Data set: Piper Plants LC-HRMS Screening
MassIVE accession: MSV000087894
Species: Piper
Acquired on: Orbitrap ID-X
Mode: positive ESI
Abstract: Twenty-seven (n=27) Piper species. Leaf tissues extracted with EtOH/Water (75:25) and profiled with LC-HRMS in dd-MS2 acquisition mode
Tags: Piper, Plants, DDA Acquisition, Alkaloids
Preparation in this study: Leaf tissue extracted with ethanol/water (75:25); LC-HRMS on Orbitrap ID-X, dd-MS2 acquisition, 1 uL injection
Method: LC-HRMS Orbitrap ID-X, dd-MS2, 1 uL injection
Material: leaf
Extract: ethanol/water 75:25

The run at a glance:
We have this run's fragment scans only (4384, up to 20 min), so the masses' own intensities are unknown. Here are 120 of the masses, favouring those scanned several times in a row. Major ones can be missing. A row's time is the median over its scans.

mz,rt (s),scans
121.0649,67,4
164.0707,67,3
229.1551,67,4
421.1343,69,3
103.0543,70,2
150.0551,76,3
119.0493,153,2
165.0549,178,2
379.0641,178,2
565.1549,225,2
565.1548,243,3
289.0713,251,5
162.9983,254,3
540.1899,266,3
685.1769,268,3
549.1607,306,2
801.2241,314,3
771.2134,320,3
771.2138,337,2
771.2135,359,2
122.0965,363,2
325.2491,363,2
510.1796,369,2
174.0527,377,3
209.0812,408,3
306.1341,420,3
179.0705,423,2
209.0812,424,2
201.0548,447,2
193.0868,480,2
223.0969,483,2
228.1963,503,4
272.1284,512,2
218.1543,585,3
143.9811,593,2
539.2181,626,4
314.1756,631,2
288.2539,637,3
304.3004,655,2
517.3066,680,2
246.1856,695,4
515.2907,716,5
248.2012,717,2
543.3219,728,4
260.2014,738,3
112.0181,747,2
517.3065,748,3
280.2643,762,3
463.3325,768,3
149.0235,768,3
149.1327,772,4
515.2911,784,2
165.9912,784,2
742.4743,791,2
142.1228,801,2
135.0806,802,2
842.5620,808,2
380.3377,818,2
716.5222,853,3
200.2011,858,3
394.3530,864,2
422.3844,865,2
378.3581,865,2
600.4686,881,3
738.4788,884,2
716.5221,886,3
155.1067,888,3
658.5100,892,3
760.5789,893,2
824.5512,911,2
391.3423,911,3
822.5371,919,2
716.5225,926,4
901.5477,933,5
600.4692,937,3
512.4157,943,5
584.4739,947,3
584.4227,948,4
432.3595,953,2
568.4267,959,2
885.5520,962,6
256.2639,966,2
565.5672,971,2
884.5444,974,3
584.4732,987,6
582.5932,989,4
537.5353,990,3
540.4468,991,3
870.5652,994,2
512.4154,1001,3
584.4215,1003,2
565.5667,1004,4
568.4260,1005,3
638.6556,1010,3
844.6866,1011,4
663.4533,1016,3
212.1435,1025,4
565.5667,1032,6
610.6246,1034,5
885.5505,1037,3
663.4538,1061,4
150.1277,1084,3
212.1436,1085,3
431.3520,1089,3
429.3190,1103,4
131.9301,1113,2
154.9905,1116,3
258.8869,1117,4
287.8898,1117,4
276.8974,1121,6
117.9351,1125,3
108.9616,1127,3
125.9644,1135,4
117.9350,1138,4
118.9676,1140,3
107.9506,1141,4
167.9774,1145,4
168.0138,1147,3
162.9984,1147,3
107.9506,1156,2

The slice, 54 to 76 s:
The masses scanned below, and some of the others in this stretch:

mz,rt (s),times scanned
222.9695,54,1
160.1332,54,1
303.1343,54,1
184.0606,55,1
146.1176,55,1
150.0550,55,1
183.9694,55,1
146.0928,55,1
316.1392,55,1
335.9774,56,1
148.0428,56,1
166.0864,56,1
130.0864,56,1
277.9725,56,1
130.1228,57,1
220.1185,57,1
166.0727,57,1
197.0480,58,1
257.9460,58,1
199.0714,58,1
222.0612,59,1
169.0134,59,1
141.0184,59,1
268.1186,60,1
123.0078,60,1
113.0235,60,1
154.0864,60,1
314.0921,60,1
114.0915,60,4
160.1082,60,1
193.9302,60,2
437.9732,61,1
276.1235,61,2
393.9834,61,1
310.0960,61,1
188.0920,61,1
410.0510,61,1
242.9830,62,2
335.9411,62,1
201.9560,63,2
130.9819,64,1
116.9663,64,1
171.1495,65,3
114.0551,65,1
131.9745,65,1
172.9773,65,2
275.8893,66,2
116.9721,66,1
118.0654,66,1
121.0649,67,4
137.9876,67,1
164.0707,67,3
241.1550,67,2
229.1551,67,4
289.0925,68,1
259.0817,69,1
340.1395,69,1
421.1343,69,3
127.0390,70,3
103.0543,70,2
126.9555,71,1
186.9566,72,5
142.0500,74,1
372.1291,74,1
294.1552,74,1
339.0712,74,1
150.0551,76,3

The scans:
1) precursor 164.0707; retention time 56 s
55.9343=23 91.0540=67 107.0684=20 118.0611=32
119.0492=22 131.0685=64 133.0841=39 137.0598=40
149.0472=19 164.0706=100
Ion formula C9H10NO2+; adduct and structure open. Estimated probability 0.93.
Peaks:
  164.0706 precursor
  149.0472 C8H7NO2+•
  137.0598 C8H9O2+ (HCN lost)
  119.0492 C8H7O+ (CH3NO lost)
  91.0540 C7H7+ (C2H3NO2 lost)

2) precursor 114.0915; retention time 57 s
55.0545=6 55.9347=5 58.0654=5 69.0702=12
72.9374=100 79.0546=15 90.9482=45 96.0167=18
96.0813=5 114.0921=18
Ion formula C6H12NO+; adduct and structure open. Much of the strong signal is not assigned to this ion.

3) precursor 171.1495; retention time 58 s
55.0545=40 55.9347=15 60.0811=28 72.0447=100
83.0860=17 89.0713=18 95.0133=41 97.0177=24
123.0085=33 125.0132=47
Likely formula C9H18N2O ([M+H]+, ion C9H19N2O+). Estimated probability 0.80.
Candidates for C9H18N2O [M+H]+, with the chance of each:
  3-Cyclohexyl-1,1-dimethylurea, CN(C)C(=O)NC1CCCCC1 0.23
  other 0.77
Peaks:
  89.0713 C3H9N2O+ (C6H10 lost)
  83.0860 C6H11+ (C3H8N2O lost)
  72.0447 C3H6NO+ (C6H13N lost)
  60.0811 C3H10N+ (C6H9NO lost)
  55.0545 C4H7+ (C5H12N2O lost)

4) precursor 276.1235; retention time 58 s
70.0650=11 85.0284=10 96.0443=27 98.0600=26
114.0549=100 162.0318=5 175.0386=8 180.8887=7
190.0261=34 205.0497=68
[M+H]+ of C15H17NO4; best candidate, uncertain: COc1cc2c(cc1C=CC(=O)N1CCCC1)OCO2. Estimated probability 0.58. Likely class: Benzodioxoles.
Candidates for C15H17NO4 [M+H]+, with the chance of each:
  COc1cc2c(cc1C=CC(=O)N1CCCC1)OCO2 0.58
  COc1cc(C=CC(=O)N2CCCC2)cc2c1OCO2 0.14
  other 0.28
Peaks:
  205.0497 C11H9O4+ (C4H9N lost)
  190.0261 C10H6O4+•
  175.0386 C10H7O3+ (C5H11NO lost)
  114.0549 C5H8NO2+ (C10H10O2 lost)
  98.0600 C5H8NO+ (C10H10O3 lost)
  96.0443 C5H6NO+ (C10H12O3 lost)
  85.0284 C4H5O2+ (C11H13NO2 lost)
  70.0650 C4H8N+

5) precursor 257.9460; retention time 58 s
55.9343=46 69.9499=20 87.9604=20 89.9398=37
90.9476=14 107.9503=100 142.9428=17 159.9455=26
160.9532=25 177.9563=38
Reads as inorganic or metal-containing ion. Estimated probability 0.80.

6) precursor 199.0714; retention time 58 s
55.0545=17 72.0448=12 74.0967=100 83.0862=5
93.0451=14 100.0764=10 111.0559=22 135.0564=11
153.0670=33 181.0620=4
Ion formula probably C8H11N2O4+.

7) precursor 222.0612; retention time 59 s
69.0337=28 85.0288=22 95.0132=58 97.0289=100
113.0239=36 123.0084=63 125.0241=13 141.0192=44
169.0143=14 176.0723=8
Likely formula C7H8O7 ([M+NH4]+, ion C7H12NO7+). Estimated probability 0.99.
Peaks:
  125.0241 C6H5O3+
  113.0239 C5H5O3+ (C2H7NO4 lost)
  97.0289 C5H5O2+ (C2H7NO5 lost)
  95.0132 C5H3O2+
  85.0288 C4H5O2+ (C3H7NO5 lost)
  69.0337 C4H5O+ (C3H7NO6 lost)

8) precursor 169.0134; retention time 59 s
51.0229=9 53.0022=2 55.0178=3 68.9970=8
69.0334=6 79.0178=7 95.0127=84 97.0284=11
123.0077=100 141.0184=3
Appears at about the same time as scan 7, and together they fit one molecule, C7H8O7, as [M+NH4]+ there and [M+H-2H2O]+ here. That would make the ion C7H5O5+.
Peaks:
  97.0284 C5H5O2+ (C2O3 lost)
  95.0127 C5H3O2+ (C2H2O3 lost)
  79.0178 C5H3O+ (C2H2O4 lost)
  69.0334 C4H5O+ (C3O4 lost)
  68.9970 C3HO2+ (C4H4O3 lost)
  51.0229 C4H3+ (C3H2O5 lost)

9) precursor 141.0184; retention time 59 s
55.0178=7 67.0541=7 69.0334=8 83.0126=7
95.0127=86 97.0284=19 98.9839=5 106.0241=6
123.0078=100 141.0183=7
Ion formula C6H5O4+; adduct and structure open. Estimated probability 1.00.
Peaks:
  141.0183 precursor
  97.0284 C5H5O2+ (CO2 lost)
  95.0127 C5H3O2+ (CH2O2 lost)
  83.0126 C4H3O2+ (C2H2O2 lost)
  69.0334 C4H5O+ (C2O3 lost)
  55.0178 C3H3O+ (C3H2O3 lost)

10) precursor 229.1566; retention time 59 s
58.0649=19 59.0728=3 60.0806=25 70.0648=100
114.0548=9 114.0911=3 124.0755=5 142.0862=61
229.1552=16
No confident match or formula.

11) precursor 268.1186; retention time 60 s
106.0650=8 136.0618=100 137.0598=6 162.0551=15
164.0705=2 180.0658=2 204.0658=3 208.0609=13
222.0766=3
Low-mass fragments fit 137.0598 C8H9O2+, 136.0618 C5H6N5+, 106.0650 C7H8N+. Possible markers: 136.0618 (protonated adenine).

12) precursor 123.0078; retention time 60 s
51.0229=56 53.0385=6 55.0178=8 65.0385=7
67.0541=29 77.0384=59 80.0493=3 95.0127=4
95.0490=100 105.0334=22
Ion formula probably C6H3O3+. Much of the strong signal is not assigned to this ion.

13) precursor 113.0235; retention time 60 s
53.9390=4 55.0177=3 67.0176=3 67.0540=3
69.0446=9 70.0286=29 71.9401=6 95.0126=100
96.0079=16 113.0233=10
Likely formula C5H4O3 ([M+H]+, ion C5H5O3+). Estimated probability 0.94. Likely class: Furans.
Candidates for C5H4O3 [M+H]+, with the chance of each:
  2-Furoic acid, O=C(O)c1ccco1 0.40
  3-Furoic acid, O=C(O)c1ccoc1 0.03
  other 0.57
Peaks:
  113.0233 precursor
  95.0126 C5H3O2+ (H2O lost)

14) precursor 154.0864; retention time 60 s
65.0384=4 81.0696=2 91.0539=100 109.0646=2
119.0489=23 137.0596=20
Neutral formula C8H11NO2 ([M+H]+); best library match Dopamine, SMILES NCCc1ccc(O)c(O)c1. Belongs to Phenols.
Peaks:
  137.0596 C8H9O2+ (NH3 lost)
  119.0489 C8H7O+ (H2O + NH3 lost)
  109.0646 C7H9O+ (CH3NO lost)
  91.0539 C7H7+ benzyl/tropylium
  81.0696 C6H9+ (C2H3NO2 lost)
  65.0384 C5H5+ (C3H7NO2 lost)

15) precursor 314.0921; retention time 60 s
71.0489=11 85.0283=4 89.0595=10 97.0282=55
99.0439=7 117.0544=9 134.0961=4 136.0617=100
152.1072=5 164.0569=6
[M+H]+ of C11H15N5O4S; best candidate, uncertain: 5'-Deoxy-5'-(methylsulfinyl)adenosine, C[S+]([O-])CC1OC(n2cnc3c(N)ncnc32)C(O)C1O. Estimated probability 0.69. Likely class: 5'-deoxyribonucleosides.
Candidates for C11H15N5O4S [M+H]+, with the chance of each:
  5'-Deoxy-5'-(methylsulfinyl)adenosine, C[S+]([O-])CC1OC(n2cnc3c(N)ncnc32)C(O)C1O 0.69
  other 0.31
Peaks:
  164.0569 C6H6N5O+ (C5H10O3S lost)
  152.1072 C9H14NO+ (C2H2N4O3S lost)
  136.0617 C5H6N5+ (C6H10O4S lost)
  117.0544 C5H9O3+ (C6H7N5OS lost)
  99.0439 C5H7O2+
  97.0282 C5H5O2+
  89.0595 C4H9O2+
  71.0489 C4H7O+

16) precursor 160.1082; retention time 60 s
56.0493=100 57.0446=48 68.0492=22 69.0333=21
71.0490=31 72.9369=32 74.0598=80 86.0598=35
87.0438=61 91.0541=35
Likely formula C6H13N3O2 ([M+H]+, ion C6H14N3O2+). Estimated probability 0.94.
Candidates for C6H13N3O2 [M+H]+, with the chance of each:
  4-[(N'-methylcarbamimidoyl)amino]butanoic acid, CN=C(N)NCCCC(=O)O 0.28
  other 0.72
Peaks:
  87.0438 C4H7O2+ (C2H7N3 lost)
  86.0598 C4H8NO+ (C2H6N2O lost)
  74.0598 C3H8NO+ (C3H6N2O lost)
  71.0490 C4H7O+ (C2H7N3O lost)
  69.0333 C4H5O+ (C2H9N3O lost)
  68.0492 C4H6N+ (C2H8N2O2 lost)
  57.0446 C2H5N2+ (C4H9NO2 lost)
  56.0493 C3H6N+ (C3H8N2O2 lost)

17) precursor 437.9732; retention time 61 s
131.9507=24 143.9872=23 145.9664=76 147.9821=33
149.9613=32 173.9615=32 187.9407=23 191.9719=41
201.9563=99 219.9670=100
Reads as inorganic or metal-containing ion. Estimated probability 0.80.

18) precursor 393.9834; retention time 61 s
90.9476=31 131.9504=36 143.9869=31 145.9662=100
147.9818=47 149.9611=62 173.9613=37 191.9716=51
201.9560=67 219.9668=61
Reads as inorganic or metal-containing ion. Estimated probability 0.80.

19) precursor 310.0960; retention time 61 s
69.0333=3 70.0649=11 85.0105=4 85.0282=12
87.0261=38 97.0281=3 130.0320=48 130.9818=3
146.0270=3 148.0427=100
Likely formula C11H19NO7S ([M+H]+, ion C11H20NO7S+). Estimated probability 0.98. Likely class: Organooxygen compounds.
Peaks:
  148.0427 C5H10NO2S+ (C6H10O5 lost)
  130.0320 C5H8NOS+ (C6H12O6 lost)
  87.0261 C4H7S+
  85.0282 C4H5O2+
  85.0105 C4H5S+
  70.0649 C4H8N+

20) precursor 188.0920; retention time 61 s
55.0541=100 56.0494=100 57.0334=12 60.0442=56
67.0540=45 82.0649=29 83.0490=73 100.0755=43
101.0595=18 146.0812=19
Ion formula C8H14NO4+; adduct and structure open. Estimated probability 1.00.
Peaks:
  146.0812 C6H12NO3+ (C2H2O lost)
  101.0595 C5H9O2+ (C3H5NO2 lost)
  100.0755 C5H10NO+ (C3H4O3 lost)
  83.0490 C5H7O+ (C3H7NO3 lost)
  82.0649 C5H8N+ (C3H6O4 lost)
  67.0540 C5H7+ (C3H7NO4 lost)
  60.0442 C2H6NO+ (C6H8O3 lost)
  57.0334 C3H5O+ (C5H9NO3 lost)
  56.0494 C3H6N+ (C5H8O4 lost)
  55.0541 C4H7+ (C4H7NO4 lost)

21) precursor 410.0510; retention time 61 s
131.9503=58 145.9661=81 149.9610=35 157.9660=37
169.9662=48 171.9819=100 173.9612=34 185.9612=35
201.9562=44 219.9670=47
Reads as inorganic or metal-containing ion. Estimated probability 0.80.

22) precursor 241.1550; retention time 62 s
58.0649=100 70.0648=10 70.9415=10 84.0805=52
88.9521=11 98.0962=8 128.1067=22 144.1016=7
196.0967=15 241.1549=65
Ion formula C12H21N2O3+; adduct and structure open. Estimated probability 1.00. Likely class: Carboxylic acids and derivatives.
Peaks:
  241.1549 precursor
  196.0967 C10H14NO3+ (C2H7N lost)
  144.1016 C7H14NO2+ (C5H7NO lost)
  128.1067 C7H14NO+ (C5H7NO2 lost)
  98.0962 C6H12N+ (C6H9NO3 lost)
  84.0805 C5H10N+ (C7H11NO3 lost)
  70.0648 C4H8N+ (C8H13NO3 lost)
  58.0649 C3H8N+ (C9H13NO3 lost)

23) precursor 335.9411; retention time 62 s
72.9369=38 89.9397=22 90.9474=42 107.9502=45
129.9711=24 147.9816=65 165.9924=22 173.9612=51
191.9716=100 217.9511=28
Reads as inorganic or metal-containing ion. Estimated probability 0.80.

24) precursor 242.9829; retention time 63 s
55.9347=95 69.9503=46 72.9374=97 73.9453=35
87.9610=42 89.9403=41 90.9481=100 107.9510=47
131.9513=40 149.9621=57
Reads as inorganic or metal-containing ion. Estimated probability 0.80.

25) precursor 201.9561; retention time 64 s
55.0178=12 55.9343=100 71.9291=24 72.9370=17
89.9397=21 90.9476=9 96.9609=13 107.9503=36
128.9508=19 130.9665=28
Reads as inorganic or metal-containing ion. Estimated probability 0.80.

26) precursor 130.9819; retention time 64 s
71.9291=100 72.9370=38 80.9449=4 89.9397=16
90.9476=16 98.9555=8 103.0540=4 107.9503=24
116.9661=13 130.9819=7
Reads as inorganic or metal-containing ion. Estimated probability 0.80.

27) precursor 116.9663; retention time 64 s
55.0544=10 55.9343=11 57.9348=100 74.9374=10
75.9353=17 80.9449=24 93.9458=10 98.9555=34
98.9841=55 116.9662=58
Reads as inorganic or metal-containing ion. Estimated probability 0.80.

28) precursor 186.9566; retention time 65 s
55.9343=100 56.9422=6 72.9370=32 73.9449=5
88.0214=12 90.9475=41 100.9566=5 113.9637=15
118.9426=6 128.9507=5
Reads as inorganic or metal-containing ion. Estimated probability 0.80.

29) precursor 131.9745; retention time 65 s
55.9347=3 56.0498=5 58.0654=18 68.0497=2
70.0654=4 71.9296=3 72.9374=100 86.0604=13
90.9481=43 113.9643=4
Reads as inorganic or metal-containing ion. Estimated probability 0.80.

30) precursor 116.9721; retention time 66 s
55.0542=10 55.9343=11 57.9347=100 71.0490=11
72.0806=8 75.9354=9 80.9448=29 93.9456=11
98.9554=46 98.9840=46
Reads as inorganic or metal-containing ion. Estimated probability 0.80.

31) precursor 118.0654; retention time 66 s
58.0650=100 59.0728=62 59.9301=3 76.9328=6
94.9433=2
Ion formula C8H8N+; adduct and structure open.

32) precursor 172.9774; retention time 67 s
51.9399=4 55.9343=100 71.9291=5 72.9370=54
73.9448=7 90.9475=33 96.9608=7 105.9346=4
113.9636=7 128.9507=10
Reads as inorganic or metal-containing ion. Estimated probability 0.80.

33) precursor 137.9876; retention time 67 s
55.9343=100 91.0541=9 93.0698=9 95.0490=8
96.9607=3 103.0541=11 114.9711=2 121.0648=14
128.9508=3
Unassigned.

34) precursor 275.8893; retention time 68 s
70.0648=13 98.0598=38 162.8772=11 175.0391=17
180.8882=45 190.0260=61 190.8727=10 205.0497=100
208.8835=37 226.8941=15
Low-mass fragments fit 70.0648 C4H8N+.

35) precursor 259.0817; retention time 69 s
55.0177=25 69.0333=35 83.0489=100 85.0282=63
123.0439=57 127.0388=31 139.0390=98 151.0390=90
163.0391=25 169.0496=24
Ion formula C11H15O7+; adduct and structure open. Estimated probability 0.92.
Peaks:
  169.0496 C8H9O4+ (C3H6O3 lost)
  163.0391 C9H7O3+
  151.0390 C8H7O3+ (C3H8O4 lost)
  139.0390 C7H7O3+ (C4H8O4 lost)
  127.0388 C6H7O3+ (C5H8O4 lost)
  123.0439 C7H7O2+ (C4H8O5 lost)
  85.0282 C4H5O2+ (C7H10O5 lost)
  83.0489 C5H7O+ (C6H8O6 lost)
  69.0333 C4H5O+ (C7H10O6 lost)
  55.0177 C3H3O+

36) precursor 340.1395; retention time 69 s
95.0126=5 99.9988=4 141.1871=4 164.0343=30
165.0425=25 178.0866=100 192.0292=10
Ion formula C16H22NO7+; adduct and structure open. Estimated probability 0.95.
Peaks:
  192.0292 C9H6NO4+ (C7H16O3 lost)
  178.0866 C10H12NO2+ (C6H10O5 lost)
  165.0425 C8H7NO3+•
  164.0343 C8H6NO3+ (C8H16O4 lost)
  95.0126 C5H3O2+

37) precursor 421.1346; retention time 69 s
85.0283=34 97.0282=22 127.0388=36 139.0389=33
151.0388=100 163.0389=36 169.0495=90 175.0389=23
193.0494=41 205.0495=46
Ion formula C17H25O12+; adduct and structure open. Estimated probability 0.99. Likely class: Organooxygen compounds.
Peaks:
  205.0495 C11H9O4+
  193.0494 C10H9O4+
  175.0389 C10H7O3+
  169.0495 C8H9O4+
  163.0389 C9H7O3+
  151.0388 C8H7O3+
  139.0389 C7H7O3+
  127.0388 C6H7O3+
  97.0282 C5H5O2+
  85.0283 C4H5O2+

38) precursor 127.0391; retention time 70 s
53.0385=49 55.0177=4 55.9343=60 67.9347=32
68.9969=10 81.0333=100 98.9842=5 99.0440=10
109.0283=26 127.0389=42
Ion formula C6H7O3+; adduct and structure open. Estimated probability 0.99.
Peaks:
  127.0389 precursor
  109.0283 C6H5O2+ (H2O lost)
  99.0440 C5H7O2+ (CO lost)
  81.0333 C5H5O+ (CH2O2 lost)
  68.9969 C3HO2+ (C3H6O lost)
  55.0177 C3H3O+ (C3H4O2 lost)
  53.0385 C4H5+ (C2H2O3 lost)

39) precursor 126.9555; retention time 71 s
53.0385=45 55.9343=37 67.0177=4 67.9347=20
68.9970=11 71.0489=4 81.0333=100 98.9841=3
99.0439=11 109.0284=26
No confident match or formula.

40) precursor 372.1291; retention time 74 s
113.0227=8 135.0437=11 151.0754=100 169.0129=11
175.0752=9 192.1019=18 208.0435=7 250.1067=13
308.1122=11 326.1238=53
Ion formula C16H22NO9+; adduct and structure open. Estimated probability 0.99.
Peaks:
  326.1238 C15H20NO7+ (CH2O2 lost)
  308.1122 C15H18NO6+ (CH2O2 + H2O lost)
  250.1067 C13H16NO4+ (C3H6O5 lost)
  192.1019 C11H14NO2+ (C5H8O7 lost)
  175.0752 C11H11O2+ (C5H11NO7 lost)
  169.0129 C7H5O5+
  151.0754 C9H11O2+
  135.0437 C8H7O2+
  113.0227 C5H5O3+

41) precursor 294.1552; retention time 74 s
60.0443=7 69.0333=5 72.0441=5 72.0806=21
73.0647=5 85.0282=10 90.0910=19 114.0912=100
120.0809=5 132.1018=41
Ion formula C12H24NO7+; adduct and structure open. Estimated probability 1.00. Likely class: Organooxygen compounds.
Peaks:
  132.1018 C6H14NO2+ (C6H10O5 lost)
  120.0809 C8H10N+
  114.0912 C6H12NO+ (C6H12O6 lost)
  90.0910 C4H12NO+
  85.0282 C4H5O2+
  73.0647 C4H9O+
  72.0806 C4H10N+
  72.0441 C3H6NO+
  69.0333 C4H5O+
  60.0443 C2H6NO+

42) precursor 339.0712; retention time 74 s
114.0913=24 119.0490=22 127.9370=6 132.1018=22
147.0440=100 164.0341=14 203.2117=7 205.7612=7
Low-mass fragments fit 132.1018 C6H14NO2+, 114.0913 C6H12NO+. Ranked ion formulas (unconfirmed): C16H14ClF2N2O2+ 0.08.

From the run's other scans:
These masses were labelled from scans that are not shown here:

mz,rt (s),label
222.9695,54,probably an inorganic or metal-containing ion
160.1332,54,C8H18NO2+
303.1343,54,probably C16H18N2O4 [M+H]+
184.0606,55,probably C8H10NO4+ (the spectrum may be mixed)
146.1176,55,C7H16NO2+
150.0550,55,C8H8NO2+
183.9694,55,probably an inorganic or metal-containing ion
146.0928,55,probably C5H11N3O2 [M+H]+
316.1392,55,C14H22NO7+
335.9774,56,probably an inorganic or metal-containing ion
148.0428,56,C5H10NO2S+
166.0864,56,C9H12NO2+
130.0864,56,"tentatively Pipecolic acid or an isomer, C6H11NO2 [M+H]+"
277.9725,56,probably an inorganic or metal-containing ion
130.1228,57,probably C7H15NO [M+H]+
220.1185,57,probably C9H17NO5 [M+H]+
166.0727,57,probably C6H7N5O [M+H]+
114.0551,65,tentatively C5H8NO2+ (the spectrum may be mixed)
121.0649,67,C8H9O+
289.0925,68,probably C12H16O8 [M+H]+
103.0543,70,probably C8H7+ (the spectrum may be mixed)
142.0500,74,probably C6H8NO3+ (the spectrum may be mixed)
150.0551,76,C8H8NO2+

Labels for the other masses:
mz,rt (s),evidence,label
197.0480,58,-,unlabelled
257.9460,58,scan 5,probably an inorganic or metal-containing ion
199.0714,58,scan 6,tentatively C8H11N2O4+
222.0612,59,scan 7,probably C7H8O7 [M+NH4]+
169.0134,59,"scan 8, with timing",probably [M+H-2H2O]+ of the molecule that gives 222.0612 (C7H8O7)
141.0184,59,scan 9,C6H5O4+
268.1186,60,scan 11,unlabelled
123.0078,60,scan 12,tentatively C6H3O3+ (the spectrum may be mixed)
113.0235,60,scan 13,probably C5H4O3 [M+H]+
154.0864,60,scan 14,"putatively Dopamine, C8H11NO2 [M+H]+"
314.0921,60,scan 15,"tentatively 5'-Deoxy-5'-(methylsulfinyl)adenosine, C11H15N5O4S [M+H]+"
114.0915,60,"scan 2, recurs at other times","probably C6H12NO+ (the spectrum may be mixed) (perhaps background, or a peak's tail)"
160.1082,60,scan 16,probably C6H13N3O2 [M+H]+
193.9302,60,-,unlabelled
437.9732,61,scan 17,probably an inorganic or metal-containing ion
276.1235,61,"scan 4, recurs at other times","tentatively COc1cc2c(cc1C=CC(=O)N1CCCC1)OCO2, C15H17NO4 [M+H]+ (perhaps background, or a peak's tail)"
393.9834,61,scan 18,probably an inorganic or metal-containing ion
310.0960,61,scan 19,probably C11H19NO7S [M+H]+
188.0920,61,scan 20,C8H14NO4+
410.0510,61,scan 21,probably an inorganic or metal-containing ion
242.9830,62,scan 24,probably an inorganic or metal-containing ion
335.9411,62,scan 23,probably an inorganic or metal-containing ion
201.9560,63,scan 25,probably an inorganic or metal-containing ion
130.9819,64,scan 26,probably an inorganic or metal-containing ion
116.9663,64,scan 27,probably an inorganic or metal-containing ion
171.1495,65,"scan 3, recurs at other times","probably C9H18N2O [M+H]+ (perhaps background, or a peak's tail)"
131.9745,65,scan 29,probably an inorganic or metal-containing ion
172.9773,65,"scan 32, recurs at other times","probably an inorganic or metal-containing ion (perhaps background, or a peak's tail)"
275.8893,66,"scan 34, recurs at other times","unlabelled (perhaps background, or a peak's tail)"
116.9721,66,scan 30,probably an inorganic or metal-containing ion
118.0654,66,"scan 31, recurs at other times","probably C8H8N+ (perhaps background, or a peak's tail)"
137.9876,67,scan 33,unlabelled
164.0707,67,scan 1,C9H10NO2+
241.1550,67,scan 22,C12H21N2O3+
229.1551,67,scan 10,unlabelled
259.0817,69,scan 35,C11H15O7+
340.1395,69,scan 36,C16H22NO7+
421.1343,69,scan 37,C17H25O12+
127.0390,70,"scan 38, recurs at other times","C6H7O3+ (perhaps background, or a peak's tail)"
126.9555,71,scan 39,unlabelled
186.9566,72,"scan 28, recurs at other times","probably an inorganic or metal-containing ion (perhaps background, or a peak's tail)"
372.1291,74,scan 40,C16H22NO9+
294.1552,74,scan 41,C12H24NO7+
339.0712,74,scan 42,unlabelled

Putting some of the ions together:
- At 59 s, 2 masses probably come from one molecule, C7H8O7: 222.0612 [M+NH4]+ and 169.0134 [M+H-2H2O]+.